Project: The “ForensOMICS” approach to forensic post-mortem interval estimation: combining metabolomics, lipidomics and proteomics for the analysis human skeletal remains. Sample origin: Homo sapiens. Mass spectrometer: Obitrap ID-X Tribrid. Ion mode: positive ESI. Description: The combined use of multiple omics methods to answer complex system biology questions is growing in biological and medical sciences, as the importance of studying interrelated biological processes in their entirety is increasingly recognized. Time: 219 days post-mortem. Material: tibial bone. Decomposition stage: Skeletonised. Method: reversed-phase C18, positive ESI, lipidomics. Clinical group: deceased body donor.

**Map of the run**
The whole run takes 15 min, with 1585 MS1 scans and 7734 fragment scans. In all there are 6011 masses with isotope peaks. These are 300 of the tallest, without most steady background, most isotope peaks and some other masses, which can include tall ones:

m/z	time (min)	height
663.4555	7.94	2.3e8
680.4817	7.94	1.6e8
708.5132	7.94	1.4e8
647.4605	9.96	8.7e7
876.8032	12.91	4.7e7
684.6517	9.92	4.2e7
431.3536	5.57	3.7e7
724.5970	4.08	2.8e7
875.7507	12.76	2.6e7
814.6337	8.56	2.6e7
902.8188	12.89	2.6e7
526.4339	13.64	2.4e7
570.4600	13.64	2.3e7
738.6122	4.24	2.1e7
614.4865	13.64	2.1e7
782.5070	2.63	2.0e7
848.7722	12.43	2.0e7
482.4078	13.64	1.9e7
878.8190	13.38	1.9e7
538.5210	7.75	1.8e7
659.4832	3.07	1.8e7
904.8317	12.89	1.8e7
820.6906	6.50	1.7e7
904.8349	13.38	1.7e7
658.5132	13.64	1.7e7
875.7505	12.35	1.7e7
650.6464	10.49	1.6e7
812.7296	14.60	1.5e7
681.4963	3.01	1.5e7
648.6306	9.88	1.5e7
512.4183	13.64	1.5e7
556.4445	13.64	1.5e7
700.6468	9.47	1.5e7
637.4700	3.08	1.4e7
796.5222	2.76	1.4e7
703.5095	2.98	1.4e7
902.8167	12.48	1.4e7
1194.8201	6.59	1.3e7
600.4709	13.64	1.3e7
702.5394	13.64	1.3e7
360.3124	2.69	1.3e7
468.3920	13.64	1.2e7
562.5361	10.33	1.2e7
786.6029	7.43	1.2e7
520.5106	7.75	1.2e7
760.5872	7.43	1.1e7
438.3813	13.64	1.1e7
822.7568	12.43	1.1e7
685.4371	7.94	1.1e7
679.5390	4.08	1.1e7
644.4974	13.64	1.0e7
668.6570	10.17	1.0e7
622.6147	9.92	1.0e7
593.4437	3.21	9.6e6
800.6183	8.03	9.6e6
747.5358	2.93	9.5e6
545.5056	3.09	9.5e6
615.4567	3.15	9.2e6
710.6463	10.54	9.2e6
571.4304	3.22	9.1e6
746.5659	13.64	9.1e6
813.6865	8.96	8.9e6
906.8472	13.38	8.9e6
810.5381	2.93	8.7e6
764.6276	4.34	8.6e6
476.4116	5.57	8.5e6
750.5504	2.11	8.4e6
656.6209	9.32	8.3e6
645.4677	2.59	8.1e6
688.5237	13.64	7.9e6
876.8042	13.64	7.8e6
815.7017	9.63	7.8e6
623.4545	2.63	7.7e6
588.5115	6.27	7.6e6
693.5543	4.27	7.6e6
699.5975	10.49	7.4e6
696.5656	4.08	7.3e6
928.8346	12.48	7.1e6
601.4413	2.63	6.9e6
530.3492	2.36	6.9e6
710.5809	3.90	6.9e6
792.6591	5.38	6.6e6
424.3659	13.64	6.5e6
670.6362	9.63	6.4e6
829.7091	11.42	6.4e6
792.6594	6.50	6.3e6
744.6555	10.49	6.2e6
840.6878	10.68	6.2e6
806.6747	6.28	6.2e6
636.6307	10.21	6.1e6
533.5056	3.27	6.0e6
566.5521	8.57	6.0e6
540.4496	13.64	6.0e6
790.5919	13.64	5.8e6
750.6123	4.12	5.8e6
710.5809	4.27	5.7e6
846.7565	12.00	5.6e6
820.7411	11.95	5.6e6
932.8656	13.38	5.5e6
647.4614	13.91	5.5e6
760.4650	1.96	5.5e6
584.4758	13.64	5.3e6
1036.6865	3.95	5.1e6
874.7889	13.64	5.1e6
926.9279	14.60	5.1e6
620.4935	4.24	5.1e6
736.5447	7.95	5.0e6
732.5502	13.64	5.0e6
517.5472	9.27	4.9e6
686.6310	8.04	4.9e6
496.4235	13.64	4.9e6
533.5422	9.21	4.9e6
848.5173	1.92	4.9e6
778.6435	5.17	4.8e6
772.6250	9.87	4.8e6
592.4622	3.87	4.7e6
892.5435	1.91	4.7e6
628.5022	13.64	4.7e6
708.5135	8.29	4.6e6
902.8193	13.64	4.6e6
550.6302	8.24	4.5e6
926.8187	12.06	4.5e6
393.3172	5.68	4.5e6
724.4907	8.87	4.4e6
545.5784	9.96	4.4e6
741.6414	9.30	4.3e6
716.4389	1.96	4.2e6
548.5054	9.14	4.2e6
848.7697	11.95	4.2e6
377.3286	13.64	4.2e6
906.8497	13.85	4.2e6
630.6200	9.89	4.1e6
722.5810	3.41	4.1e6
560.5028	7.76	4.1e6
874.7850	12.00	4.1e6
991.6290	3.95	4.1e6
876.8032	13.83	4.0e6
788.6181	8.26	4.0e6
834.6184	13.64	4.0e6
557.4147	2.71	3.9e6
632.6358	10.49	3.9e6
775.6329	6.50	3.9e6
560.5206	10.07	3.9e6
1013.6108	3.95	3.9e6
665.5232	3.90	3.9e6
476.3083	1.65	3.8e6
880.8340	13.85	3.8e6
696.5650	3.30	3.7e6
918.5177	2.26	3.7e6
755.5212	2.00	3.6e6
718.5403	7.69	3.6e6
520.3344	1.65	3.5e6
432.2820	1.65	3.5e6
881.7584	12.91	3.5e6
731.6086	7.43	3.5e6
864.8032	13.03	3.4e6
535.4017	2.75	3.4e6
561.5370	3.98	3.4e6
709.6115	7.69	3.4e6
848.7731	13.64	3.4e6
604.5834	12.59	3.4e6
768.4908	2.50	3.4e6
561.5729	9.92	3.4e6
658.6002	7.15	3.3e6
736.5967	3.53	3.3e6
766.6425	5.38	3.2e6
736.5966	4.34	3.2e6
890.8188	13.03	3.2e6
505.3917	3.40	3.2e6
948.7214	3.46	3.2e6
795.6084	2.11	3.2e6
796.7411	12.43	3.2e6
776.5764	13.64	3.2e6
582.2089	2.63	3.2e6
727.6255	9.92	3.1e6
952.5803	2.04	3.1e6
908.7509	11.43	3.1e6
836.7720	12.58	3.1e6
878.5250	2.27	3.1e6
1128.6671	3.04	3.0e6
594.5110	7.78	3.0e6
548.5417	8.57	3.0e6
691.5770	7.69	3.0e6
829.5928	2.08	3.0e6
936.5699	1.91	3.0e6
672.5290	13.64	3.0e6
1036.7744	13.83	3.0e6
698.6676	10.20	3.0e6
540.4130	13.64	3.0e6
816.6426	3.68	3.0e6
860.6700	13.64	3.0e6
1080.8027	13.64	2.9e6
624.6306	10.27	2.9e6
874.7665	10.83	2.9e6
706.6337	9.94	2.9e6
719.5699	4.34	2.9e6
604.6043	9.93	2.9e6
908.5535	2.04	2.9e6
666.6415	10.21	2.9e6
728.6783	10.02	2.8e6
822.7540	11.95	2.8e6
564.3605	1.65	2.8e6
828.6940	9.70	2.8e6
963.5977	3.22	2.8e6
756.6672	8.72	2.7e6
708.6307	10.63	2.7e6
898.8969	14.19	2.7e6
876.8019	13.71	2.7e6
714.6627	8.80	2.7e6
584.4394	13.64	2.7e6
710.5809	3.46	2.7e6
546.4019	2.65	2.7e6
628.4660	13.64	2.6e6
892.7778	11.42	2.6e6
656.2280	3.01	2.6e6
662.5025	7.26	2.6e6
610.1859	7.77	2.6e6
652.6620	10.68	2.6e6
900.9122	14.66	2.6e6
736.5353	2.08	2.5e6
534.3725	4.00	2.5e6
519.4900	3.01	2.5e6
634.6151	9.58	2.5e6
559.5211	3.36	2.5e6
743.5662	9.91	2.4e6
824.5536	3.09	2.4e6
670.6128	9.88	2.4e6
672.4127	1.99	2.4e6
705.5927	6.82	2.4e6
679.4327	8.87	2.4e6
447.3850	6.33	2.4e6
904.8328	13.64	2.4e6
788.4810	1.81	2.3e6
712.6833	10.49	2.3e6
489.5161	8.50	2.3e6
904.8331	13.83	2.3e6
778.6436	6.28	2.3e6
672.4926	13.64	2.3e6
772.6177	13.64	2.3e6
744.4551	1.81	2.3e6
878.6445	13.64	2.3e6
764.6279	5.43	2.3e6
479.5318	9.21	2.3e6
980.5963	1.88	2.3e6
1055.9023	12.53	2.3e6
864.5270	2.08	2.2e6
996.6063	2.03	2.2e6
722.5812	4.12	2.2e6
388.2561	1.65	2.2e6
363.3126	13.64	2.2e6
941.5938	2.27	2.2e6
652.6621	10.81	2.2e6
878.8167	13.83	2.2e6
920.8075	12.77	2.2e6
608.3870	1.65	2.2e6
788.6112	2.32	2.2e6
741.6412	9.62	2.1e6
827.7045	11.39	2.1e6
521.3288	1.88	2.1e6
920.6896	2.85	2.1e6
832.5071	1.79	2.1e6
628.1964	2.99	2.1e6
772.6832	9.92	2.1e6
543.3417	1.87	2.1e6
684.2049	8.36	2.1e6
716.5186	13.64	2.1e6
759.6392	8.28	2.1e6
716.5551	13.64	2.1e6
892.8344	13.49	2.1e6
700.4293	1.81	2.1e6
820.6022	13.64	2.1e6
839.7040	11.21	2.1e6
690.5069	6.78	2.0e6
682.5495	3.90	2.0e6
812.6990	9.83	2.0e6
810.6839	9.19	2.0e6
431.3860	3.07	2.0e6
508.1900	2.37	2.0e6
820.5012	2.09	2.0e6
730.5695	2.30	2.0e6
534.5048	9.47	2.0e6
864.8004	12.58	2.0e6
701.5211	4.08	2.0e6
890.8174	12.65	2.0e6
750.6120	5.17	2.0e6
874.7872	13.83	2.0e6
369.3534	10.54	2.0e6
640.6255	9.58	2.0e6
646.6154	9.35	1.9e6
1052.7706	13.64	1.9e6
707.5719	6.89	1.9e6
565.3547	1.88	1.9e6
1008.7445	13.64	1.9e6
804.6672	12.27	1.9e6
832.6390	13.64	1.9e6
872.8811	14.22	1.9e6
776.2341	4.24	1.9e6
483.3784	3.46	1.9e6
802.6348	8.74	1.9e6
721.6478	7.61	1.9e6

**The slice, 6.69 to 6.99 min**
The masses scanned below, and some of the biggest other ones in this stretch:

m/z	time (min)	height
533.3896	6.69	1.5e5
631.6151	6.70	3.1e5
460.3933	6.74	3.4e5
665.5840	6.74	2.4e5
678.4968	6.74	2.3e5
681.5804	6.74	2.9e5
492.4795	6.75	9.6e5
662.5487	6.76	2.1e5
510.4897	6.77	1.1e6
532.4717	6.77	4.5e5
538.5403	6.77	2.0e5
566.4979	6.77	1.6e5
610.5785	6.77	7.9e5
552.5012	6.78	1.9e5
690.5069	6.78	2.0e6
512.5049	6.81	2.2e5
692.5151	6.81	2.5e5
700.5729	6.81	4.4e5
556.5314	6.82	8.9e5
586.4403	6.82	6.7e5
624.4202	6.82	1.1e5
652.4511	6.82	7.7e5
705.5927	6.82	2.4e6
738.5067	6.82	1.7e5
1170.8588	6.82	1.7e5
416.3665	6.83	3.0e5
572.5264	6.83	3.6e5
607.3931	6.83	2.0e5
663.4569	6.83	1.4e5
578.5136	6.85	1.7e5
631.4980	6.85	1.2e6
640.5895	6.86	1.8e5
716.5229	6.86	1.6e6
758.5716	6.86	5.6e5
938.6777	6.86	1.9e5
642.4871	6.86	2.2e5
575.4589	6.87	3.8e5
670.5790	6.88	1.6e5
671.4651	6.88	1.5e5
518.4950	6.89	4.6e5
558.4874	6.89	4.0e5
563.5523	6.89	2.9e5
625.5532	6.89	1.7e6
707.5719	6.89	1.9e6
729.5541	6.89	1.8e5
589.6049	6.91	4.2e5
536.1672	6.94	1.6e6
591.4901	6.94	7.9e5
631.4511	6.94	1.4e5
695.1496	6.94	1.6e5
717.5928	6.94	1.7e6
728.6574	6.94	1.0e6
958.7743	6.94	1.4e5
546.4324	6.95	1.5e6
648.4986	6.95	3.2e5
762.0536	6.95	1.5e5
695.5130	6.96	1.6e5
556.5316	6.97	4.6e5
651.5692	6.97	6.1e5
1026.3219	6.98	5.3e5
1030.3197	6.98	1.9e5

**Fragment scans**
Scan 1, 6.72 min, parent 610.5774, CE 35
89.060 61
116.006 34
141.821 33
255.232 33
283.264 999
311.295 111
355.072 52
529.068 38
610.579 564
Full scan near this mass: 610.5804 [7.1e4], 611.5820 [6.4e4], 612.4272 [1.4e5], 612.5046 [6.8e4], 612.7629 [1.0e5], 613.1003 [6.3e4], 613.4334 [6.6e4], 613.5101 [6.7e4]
Ion formula probably C38H76NO4+. (p = 0.82).
Annotated peaks:
  610.579 = C38H76NO4+ (precursor)
  311.295 = C20H39O2+
  283.264 = C18H35O2+
Structure candidates for C38H76NO4 [M]+, most likely first:
  bis(2-hexadecanoyloxyethyl)-dimethylazanium, CCCCCCCCCCCCCCCC(=O)OCC[N+](C)(C)CCOC(=O)CCCCCCCCCCCCCCC: 0.36
  none of these: 0.64

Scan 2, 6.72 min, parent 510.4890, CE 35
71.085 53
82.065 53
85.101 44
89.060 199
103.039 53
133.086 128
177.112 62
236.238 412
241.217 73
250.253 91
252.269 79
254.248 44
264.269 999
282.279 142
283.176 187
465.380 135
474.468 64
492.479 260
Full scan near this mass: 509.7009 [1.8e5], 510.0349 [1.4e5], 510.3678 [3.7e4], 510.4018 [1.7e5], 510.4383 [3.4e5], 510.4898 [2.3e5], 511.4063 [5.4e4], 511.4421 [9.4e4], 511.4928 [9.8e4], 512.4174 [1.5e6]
A weak lead: Cer 32:1;O2, C32H63NO3, [M+H]+. (p = 0.54) The spectrum may be mixed.
Annotated peaks:
  492.479 = C32H62NO2+ loss of H2O
  474.468 = C32H60NO+ loss of 2 H2O
  282.279 = C18H36NO+
  264.269 = C18H34N+
  254.248 = C16H32NO+
  252.269 = C17H34N+
  250.253 = C17H32N+
  241.217 = C15H29O2+
  236.238 = C16H30N+
  103.039 = C4H7O3+
  85.101 = C6H13+
  82.065 = C5H8N+
  71.085 = C5H11+

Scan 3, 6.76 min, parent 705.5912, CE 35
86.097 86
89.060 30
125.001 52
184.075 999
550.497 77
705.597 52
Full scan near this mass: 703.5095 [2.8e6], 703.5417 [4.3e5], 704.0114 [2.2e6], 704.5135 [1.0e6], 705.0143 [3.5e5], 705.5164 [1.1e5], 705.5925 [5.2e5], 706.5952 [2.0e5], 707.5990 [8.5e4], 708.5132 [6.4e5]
The ion is C39H82N2O6P+. (p = 1.00). Likely class: Sphingolipids.
Annotated peaks:
  705.597 = C39H82N2O6P+ (precursor)
  550.497 = C31H69NO4P+
  184.075 = C12H10NO+
  125.001 = C2H6O4P+
  86.097 = C5H12N+

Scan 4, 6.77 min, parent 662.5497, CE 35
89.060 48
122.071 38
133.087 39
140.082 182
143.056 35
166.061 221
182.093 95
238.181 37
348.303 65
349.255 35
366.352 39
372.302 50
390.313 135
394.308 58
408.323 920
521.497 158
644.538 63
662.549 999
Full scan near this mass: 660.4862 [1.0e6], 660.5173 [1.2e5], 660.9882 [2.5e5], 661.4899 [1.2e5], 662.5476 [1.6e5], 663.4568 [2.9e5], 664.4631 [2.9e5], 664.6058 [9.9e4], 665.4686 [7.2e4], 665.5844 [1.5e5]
Fragments with one fitting formula: 140.082 C6H10N3O+, 89.060 C4H9O2+. Formula: undetermined. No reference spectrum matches.

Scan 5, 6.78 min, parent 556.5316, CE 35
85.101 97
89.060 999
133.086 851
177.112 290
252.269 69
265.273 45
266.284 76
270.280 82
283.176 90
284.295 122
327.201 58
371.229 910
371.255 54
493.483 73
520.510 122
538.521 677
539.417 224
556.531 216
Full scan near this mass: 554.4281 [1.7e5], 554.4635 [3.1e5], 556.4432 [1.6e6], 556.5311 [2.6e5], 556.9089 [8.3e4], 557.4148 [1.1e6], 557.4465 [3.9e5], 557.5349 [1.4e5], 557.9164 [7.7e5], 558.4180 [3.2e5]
Likely formula C34H69NO4 ([M+H]+, ion C34H70NO4+). (p = 0.93).
Annotated peaks:
  556.531 = C34H70NO4+ (precursor)
  538.521 = C34H68NO3+ loss of H2O
  520.510 = C34H66NO2+ loss of 2 H2O
  284.295 = C18H38NO+
  270.280 = C17H36NO+
  266.284 = C18H36N+
  252.269 = C17H34N+
  85.101 = C6H13+

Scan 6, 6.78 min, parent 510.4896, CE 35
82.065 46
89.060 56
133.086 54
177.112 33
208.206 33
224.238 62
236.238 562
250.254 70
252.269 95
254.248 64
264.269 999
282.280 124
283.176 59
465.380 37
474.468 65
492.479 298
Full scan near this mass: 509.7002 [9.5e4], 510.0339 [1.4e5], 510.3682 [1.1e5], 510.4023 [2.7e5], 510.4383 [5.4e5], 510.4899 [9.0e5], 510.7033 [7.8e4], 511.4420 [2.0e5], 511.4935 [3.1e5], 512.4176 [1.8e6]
A weak lead: Cer 32:1;O2, C32H63NO3, [M+H]+. (p = 0.56) The spectrum may be mixed.
Annotated peaks:
  492.479 = C32H62NO2+ loss of H2O
  474.468 = C32H60NO+ loss of 2 H2O
  282.280 = C18H36NO+
  264.269 = C18H34N+
  254.248 = C16H32NO+
  252.269 = C17H34N+
  250.254 = C17H32N+
  236.238 = C16H30N+
  224.238 = C15H30N+
  82.065 = C5H8N+

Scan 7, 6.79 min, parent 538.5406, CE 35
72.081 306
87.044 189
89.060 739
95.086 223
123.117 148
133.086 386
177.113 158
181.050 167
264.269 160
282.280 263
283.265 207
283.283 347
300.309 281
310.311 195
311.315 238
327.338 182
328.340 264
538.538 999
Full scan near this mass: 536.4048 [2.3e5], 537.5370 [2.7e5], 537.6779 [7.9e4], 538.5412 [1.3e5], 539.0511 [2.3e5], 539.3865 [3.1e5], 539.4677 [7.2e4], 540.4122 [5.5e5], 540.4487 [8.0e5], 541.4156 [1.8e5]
Ion formula probably C34H69N2O2+. The selected precursor is its M+1 isotope peak. The spectrum may be mixed.

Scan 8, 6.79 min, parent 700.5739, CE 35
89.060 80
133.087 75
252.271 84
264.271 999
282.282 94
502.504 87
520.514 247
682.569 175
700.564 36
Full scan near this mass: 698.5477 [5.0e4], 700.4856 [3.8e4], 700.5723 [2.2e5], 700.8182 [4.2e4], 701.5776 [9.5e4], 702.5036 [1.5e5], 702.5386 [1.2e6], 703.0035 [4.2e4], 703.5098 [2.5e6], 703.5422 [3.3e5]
The ion is C40H78NO8+. A better scan would help confirm this.

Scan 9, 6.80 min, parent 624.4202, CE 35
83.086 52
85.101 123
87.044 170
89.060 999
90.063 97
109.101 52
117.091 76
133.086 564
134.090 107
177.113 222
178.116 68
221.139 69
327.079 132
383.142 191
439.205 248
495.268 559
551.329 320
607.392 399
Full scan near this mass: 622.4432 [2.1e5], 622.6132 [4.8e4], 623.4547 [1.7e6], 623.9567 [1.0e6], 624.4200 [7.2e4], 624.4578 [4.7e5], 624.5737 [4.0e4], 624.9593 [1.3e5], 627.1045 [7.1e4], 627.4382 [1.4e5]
Precursor loses NH3 to 607.392. Fragments with one fitting formula: 117.091 C6H13O2+, 109.101 C8H13+, 89.060 C4H9O2+, 87.044 C4H7O2+, 85.101 C6H13+, 83.086 C6H11+. Possible markers: 89.060 (polyethylene glycol unit). Ranked ion formulas (unconfirmed): C31H59N3NaO8+, score 0.27. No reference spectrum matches. The spectrum may be mixed.

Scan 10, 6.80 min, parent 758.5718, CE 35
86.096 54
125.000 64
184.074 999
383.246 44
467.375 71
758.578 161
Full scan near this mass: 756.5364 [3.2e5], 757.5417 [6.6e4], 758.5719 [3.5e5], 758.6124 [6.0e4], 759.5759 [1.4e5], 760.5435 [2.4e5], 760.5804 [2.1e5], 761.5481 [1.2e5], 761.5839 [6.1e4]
Fragments are those of a phosphatidylcholine. Mass fits PC 34:2, C42H80NO8P, as [M+H]+.
Annotated peaks:
  758.578 = C42H81NO8P+ (precursor)
  184.074 = C5H15NO4P+
  125.000 = C2H6O4P+
  86.096 = C5H12N+

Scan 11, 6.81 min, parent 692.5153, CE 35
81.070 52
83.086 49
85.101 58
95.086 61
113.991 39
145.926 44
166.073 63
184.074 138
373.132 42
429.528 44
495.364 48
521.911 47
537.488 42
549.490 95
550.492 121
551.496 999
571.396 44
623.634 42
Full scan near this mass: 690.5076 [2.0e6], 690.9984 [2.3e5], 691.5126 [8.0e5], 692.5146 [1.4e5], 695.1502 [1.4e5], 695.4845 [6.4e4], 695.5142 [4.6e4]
Precursor loses C2H8NO4P to 551.496. Fragments with one fitting formula: 166.073 C6H8N5O+, 95.086 C7H11+, 85.101 C6H13+, 81.070 C6H9+. Formula: undetermined. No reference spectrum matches.

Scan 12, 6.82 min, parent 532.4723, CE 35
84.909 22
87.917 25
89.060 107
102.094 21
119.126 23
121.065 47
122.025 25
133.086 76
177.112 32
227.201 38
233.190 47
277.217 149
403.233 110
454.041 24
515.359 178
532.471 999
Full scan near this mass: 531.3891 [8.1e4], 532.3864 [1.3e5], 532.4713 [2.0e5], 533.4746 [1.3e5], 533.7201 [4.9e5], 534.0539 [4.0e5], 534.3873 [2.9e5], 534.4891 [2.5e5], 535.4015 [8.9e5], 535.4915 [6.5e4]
Appears at about the same time as scan 2, and the two masses fit one molecule, C32H63NO3, as [M+H]+ there and [M+Na]+ here. That would make the ion C32H63NNaO3+.
Annotated peaks:
  532.471 = C32H63NNaO3+ (precursor)
  277.217 = C18H29O2+
  233.190 = C16H25O+
  227.201 = C14H27O2+
  121.065 = C8H9O+

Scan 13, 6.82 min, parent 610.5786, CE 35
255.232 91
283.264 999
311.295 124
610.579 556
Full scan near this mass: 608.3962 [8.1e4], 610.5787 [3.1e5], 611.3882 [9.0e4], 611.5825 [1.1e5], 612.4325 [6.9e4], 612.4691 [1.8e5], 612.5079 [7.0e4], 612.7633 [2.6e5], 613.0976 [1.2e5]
Ion formula probably C38H76NO4+. (p = 0.82).
Annotated peaks:
  610.579 = C38H76NO4+ (precursor)
  311.295 = C20H39O2+
  283.264 = C18H35O2+
  255.232 = C16H31O2+
Structure candidates for C38H76NO4 [M]+, most likely first:
  bis(2-hexadecanoyloxyethyl)-dimethylazanium, CCCCCCCCCCCCCCCC(=O)OCC[N+](C)(C)CCOC(=O)CCCCCCCCCCCCCCC: 0.36
  none of these: 0.64

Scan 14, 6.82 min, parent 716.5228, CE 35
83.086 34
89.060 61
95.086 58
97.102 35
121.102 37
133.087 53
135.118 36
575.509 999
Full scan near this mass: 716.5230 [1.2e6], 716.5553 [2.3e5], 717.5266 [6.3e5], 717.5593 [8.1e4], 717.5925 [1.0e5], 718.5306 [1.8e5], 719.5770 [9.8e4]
Ion formula probably C39H75NO8P+.

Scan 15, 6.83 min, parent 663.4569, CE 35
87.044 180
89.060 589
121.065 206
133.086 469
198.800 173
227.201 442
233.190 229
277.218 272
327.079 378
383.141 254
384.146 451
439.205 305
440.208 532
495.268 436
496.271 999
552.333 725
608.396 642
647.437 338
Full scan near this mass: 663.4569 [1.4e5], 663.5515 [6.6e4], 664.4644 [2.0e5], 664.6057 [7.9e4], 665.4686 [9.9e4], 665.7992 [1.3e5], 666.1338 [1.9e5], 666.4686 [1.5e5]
Fragments with one fitting formula: 121.065 C8H9O+, 89.060 C4H9O2+, 87.044 C4H7O2+. Possible markers: 89.060 (polyethylene glycol unit). Formula: undetermined. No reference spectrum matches.

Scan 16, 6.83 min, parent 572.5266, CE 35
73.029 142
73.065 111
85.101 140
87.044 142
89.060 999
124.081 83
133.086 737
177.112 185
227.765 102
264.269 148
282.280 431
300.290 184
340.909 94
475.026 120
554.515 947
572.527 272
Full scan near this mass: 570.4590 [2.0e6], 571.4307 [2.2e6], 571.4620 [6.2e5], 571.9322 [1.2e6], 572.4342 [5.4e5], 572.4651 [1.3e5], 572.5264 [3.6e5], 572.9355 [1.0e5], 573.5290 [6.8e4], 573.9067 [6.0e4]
Likely formula C34H69NO5 ([M+H]+, ion C34H70NO5+). (p = 0.96) The spectrum may be mixed.
Annotated peaks:
  572.527 = C34H70NO5+ (precursor)
  554.515 = C34H68NO4+ loss of H2O
  300.290 = C18H38NO2+
  282.280 = C18H36NO+
  264.269 = C18H34N+
  87.044 = C4H7O2+
  85.101 = C6H13+
  73.065 = C4H9O+
  73.029 = C3H5O2+

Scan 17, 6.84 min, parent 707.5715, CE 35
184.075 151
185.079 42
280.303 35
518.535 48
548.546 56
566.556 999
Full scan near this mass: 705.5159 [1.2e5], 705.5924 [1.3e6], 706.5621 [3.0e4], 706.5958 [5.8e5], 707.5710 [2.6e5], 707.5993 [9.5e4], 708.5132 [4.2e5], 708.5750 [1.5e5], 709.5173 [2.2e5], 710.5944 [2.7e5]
The ion is C38H80N2O7P+. (p = 0.92).
Annotated peaks:
  184.075 = C12H10NO+

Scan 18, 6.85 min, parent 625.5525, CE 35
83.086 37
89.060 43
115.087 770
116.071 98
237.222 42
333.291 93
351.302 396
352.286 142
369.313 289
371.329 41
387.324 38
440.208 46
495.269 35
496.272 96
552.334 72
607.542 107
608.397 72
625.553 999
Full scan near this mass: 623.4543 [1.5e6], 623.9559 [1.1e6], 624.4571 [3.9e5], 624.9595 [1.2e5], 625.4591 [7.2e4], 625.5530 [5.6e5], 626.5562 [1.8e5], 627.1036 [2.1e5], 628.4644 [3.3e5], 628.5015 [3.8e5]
Tentatively CCCCCCCCCCCCCCCC(=O)OC(CCCCCCCCCCCCC)CC(=O)NC(CCCN)C(=O)O or a related isomer (C37H72N2O5, [M+H]+). (p = 0.52). Likely class: Carboxylic acids and derivatives.
Annotated peaks:
  625.553 = C37H73N2O5+ (precursor)
  607.542 = C37H71N2O4+ loss of H2O
  369.313 = C21H41N2O3+
  352.286 = C21H38NO3+
  351.302 = C21H39N2O2+
  333.291 = C21H37N2O+
  237.222 = C16H29O+
  116.071 = C5H10NO2+
  115.087 = C5H11N2O+
  83.086 = C6H11+
Structure candidates for C37H72N2O5 [M+H]+, most likely first:
  CCCCCCCCCCCCCCCC(=O)OC(CCCCCCCCCCCCC)CC(=O)NC(CCCN)C(=O)O: 0.42
  CCCCCCCCCCCCCCCC(=O)OC(CCCCCCCC)CCCCCCC(=O)NC(CCCN)C(=O)O: 0.04
  none of these: 0.54

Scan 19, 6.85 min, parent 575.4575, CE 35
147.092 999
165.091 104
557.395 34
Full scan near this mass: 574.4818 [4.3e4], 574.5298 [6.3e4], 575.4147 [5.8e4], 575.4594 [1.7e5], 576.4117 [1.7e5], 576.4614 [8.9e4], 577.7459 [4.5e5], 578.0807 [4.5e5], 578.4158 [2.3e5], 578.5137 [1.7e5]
Fragments with one fitting formula: 165.091 C10H13O2+, 147.092 C9H11N2+. Formula: undetermined. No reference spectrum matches.

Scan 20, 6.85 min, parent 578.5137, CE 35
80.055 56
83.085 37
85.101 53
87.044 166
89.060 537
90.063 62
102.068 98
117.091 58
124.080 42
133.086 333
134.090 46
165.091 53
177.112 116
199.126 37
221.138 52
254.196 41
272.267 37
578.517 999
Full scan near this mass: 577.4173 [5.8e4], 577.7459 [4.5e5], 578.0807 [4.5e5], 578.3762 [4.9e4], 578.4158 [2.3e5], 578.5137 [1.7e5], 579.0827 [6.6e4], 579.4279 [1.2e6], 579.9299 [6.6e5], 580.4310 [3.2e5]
Appears at about the same time as scan 5, and together they fit one molecule, C34H69NO4, as [M+H]+ there and [M+Na]+ here. Without that clue: Fragments with one fitting formula: 165.091 C10H13O2+, 117.091 C6H13O2+, 89.060 C4H9O2+, 87.044 C4H7O2+, 85.101 C6H13+, 83.085 C6H11+. Possible markers: 89.060 (polyethylene glycol unit). Formula: undetermined. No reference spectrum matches. The spectrum may be mixed.

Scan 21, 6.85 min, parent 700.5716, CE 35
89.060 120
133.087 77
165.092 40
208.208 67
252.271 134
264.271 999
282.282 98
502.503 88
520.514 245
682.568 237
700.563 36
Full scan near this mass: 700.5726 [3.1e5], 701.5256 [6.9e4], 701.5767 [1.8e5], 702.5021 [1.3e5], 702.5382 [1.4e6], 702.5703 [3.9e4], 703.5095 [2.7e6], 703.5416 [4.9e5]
The ion is C40H78NO8+. A better scan would help confirm this.

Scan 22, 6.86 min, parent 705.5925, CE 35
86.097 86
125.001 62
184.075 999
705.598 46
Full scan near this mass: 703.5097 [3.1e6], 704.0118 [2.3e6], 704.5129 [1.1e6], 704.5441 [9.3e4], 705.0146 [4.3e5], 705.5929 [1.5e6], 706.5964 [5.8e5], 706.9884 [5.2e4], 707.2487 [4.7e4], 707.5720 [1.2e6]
The ion is C39H82N2O6P+. (p = 1.00). Likely class: Sphingolipids.
Annotated peaks:
  705.598 = C39H82N2O6P+ (precursor)
  184.075 = C12H10NO+
  125.001 = C2H6O4P+
  86.097 = C5H12N+

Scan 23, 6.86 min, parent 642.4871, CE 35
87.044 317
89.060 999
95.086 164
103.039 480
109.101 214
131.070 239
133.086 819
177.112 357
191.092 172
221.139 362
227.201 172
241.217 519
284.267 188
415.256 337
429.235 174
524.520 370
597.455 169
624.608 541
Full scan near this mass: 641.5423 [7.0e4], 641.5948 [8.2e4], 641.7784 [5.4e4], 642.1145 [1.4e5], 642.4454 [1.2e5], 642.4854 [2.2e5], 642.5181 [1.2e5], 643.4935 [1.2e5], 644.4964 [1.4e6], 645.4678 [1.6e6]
Fragments with one fitting formula: 131.070 C6H11O3+, 109.101 C8H13+, 103.039 C4H7O3+, 95.086 C7H11+, 89.060 C4H9O2+, 87.044 C4H7O2+. Possible markers: 89.060 (polyethylene glycol unit). Formula: undetermined. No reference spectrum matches. The spectrum may be mixed.

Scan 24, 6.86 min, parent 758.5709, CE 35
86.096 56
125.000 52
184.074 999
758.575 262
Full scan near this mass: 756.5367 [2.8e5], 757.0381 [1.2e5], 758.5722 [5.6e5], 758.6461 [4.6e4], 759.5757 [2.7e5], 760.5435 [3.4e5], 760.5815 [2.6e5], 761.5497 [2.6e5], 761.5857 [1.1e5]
Fragments are those of a phosphatidylcholine. Mass fits PC 34:2, C42H80NO8P, as [M+H]+.
Annotated peaks:
  758.575 = C42H81NO8P+ (precursor)
  184.074 = C5H15NO4P+
  125.000 = C2H6O4P+
  86.096 = C5H12N+

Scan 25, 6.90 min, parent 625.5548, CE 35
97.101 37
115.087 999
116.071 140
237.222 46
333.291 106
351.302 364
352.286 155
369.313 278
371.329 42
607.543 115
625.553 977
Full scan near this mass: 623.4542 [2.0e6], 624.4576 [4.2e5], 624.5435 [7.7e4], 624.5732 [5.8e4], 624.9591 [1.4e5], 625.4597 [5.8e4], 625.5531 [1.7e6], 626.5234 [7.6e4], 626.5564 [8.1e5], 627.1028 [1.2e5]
Tentatively CCCCCCCCCCCCCCCC(=O)OC(CCCCCCCCCCCCC)CC(=O)NC(CCCN)C(=O)O or a related isomer (C37H72N2O5, [M+H]+). (p = 0.52). Likely class: Carboxylic acids and derivatives.
Annotated peaks:
  625.553 = C37H73N2O5+ (precursor)
  607.543 = C37H71N2O4+ loss of H2O
  371.329 = C21H43N2O3+
  369.313 = C21H41N2O3+
  352.286 = C21H38NO3+
  351.302 = C21H39N2O2+
  333.291 = C21H37N2O+
  237.222 = C16H29O+
  116.071 = C5H10NO2+
  115.087 = C5H11N2O+
Structure candidates for C37H72N2O5 [M+H]+, most likely first:
  CCCCCCCCCCCCCCCC(=O)OC(CCCCCCCCCCCCC)CC(=O)NC(CCCN)C(=O)O: 0.42
  CCCCCCCCCCCCCCCC(=O)OC(CCCCCCCC)CCCCCCC(=O)NC(CCCN)C(=O)O: 0.04
  none of these: 0.54

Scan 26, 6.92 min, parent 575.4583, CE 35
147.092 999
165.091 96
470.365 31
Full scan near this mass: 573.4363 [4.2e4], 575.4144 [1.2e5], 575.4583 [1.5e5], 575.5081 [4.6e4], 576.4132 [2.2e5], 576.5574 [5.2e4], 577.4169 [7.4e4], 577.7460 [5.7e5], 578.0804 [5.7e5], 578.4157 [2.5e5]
Fragments with one fitting formula: 165.091 C10H13O2+, 147.092 C9H11N2+. Ranked ion formulas (unconfirmed): C38H59N2O2+, score 0.40. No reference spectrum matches. The spectrum may be mixed.

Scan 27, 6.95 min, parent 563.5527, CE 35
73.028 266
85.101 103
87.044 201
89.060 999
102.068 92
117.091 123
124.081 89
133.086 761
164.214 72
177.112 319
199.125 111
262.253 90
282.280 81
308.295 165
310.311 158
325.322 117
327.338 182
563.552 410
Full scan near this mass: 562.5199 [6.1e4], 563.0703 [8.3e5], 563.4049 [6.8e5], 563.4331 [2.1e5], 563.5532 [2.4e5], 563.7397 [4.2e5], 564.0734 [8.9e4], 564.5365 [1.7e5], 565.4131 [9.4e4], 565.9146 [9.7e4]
Ion formula probably C36H71N2O2+. Another ion of the same compound would help confirm this. (p = 0.84) The spectrum may be mixed.
Annotated peaks:
  563.552 = C36H71N2O2+ (precursor)
  327.338 = C20H43N2O+
  325.322 = C20H41N2O+
  310.311 = C20H40NO+
  308.295 = C20H38NO+
  282.280 = C18H36NO+
  262.253 = C18H32N+
  117.091 = C6H13O2+
  87.044 = C4H7O2+
  85.101 = C6H13+
  73.028 = C3H5O2+

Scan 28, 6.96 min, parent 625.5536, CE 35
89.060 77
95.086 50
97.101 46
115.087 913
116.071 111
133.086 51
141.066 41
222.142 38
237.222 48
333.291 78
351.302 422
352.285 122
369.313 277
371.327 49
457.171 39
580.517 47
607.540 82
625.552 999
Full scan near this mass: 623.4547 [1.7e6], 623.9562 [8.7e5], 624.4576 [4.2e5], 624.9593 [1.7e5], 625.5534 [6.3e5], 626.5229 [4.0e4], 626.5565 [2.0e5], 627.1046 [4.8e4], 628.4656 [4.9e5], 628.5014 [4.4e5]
Tentatively CCCCCCCCCCCCCCCC(=O)OC(CCCCCCCCCCCCC)CC(=O)NC(CCCN)C(=O)O or a related isomer (C37H72N2O5, [M+H]+). (p = 0.52). Likely class: Carboxylic acids and derivatives.
Annotated peaks:
  625.552 = C37H73N2O5+ (precursor)
  607.540 = C37H71N2O4+ loss of H2O
  371.327 = C21H43N2O3+
  352.285 = C21H38NO3+
  351.302 = C21H39N2O2+
  333.291 = C21H37N2O+
  237.222 = C16H29O+
  141.066 = C6H9N2O2+
  116.071 = C5H10NO2+
  115.087 = C5H11N2O+
  97.101 = C7H13+
  95.086 = C7H11+
Structure candidates for C37H72N2O5 [M+H]+, most likely first:
  CCCCCCCCCCCCCCCC(=O)OC(CCCCCCCCCCCCC)CC(=O)NC(CCCN)C(=O)O: 0.42
  CCCCCCCCCCCCCCCC(=O)OC(CCCCCCCC)CCCCCCC(=O)NC(CCCN)C(=O)O: 0.04
  none of these: 0.54

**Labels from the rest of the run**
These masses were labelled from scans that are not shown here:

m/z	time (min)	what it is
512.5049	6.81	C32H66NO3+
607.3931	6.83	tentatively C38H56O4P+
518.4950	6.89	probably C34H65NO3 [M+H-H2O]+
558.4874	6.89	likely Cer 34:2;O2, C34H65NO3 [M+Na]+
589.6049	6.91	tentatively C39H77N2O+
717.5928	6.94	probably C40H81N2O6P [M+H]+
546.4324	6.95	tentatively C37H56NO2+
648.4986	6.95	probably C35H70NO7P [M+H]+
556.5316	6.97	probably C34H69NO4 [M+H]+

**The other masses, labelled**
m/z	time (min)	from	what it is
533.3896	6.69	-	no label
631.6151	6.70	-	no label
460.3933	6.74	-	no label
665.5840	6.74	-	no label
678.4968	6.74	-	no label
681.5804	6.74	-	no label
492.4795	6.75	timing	probably [M+H-H2O]+ of the molecule that gives 510.4897 (tentatively Cer 32:1;O2)
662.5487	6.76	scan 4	no label
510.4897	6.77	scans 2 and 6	tentatively Cer 32:1;O2, C32H63NO3 [M+H]+ (the spectrum may be mixed)
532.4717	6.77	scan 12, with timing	probably [M+Na]+ of the molecule that gives 510.4897 (tentatively Cer 32:1;O2)
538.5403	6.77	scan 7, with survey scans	probably an isotope peak of 537.5367
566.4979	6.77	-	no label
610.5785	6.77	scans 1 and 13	tentatively C38H76NO4+
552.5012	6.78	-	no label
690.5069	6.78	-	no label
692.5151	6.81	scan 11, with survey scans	probably an isotope peak of 690.5069
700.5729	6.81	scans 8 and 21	probably C40H78NO8+
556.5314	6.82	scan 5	probably C34H69NO4 [M+H]+
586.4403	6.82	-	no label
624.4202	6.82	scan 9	no label
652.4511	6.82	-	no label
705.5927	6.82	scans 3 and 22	C39H82N2O6P+
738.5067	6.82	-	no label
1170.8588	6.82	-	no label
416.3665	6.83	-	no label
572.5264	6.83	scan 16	probably C34H69NO5 [M+H]+ (the spectrum may be mixed)
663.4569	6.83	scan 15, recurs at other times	no label (perhaps background, or a peak's tail)
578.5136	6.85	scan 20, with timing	probably [M+Na]+ of the molecule that gives 556.5314 (C34H69NO4)
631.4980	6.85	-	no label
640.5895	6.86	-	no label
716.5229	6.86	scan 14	tentatively C39H75NO8P+
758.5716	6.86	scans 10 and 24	PC 34:2, C42H80NO8P [M+H]+
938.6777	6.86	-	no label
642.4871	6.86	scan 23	no label
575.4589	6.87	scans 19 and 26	no label
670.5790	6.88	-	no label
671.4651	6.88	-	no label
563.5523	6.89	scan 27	tentatively C36H71N2O2+ (the spectrum may be mixed)
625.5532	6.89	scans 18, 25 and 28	tentatively CCCCCCCCCCCCCCCC(=O)OC(CCCCCCCCCCCCC)CC(=O)NC(CCCN)C(=O)O or an isomer, C37H72N2O5 [M+H]+
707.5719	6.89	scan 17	C38H80N2O7P+
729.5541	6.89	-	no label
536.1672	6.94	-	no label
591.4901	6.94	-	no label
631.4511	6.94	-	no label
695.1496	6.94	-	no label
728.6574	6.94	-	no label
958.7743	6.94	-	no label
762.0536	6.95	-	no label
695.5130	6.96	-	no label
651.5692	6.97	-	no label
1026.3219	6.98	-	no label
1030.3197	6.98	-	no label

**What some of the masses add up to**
- At 6.77 min, 3 masses probably come from one molecule, tentatively Cer 32:1;O2 (C32H63NO3): 510.4897 [M+H]+, 532.4717 [M+Na]+ and 492.4795 [M+H-H2O]+.
- At 6.82 min, 2 masses probably come from one molecule, C34H69NO4: 556.5314 [M+H]+ and 578.5136 [M+Na]+.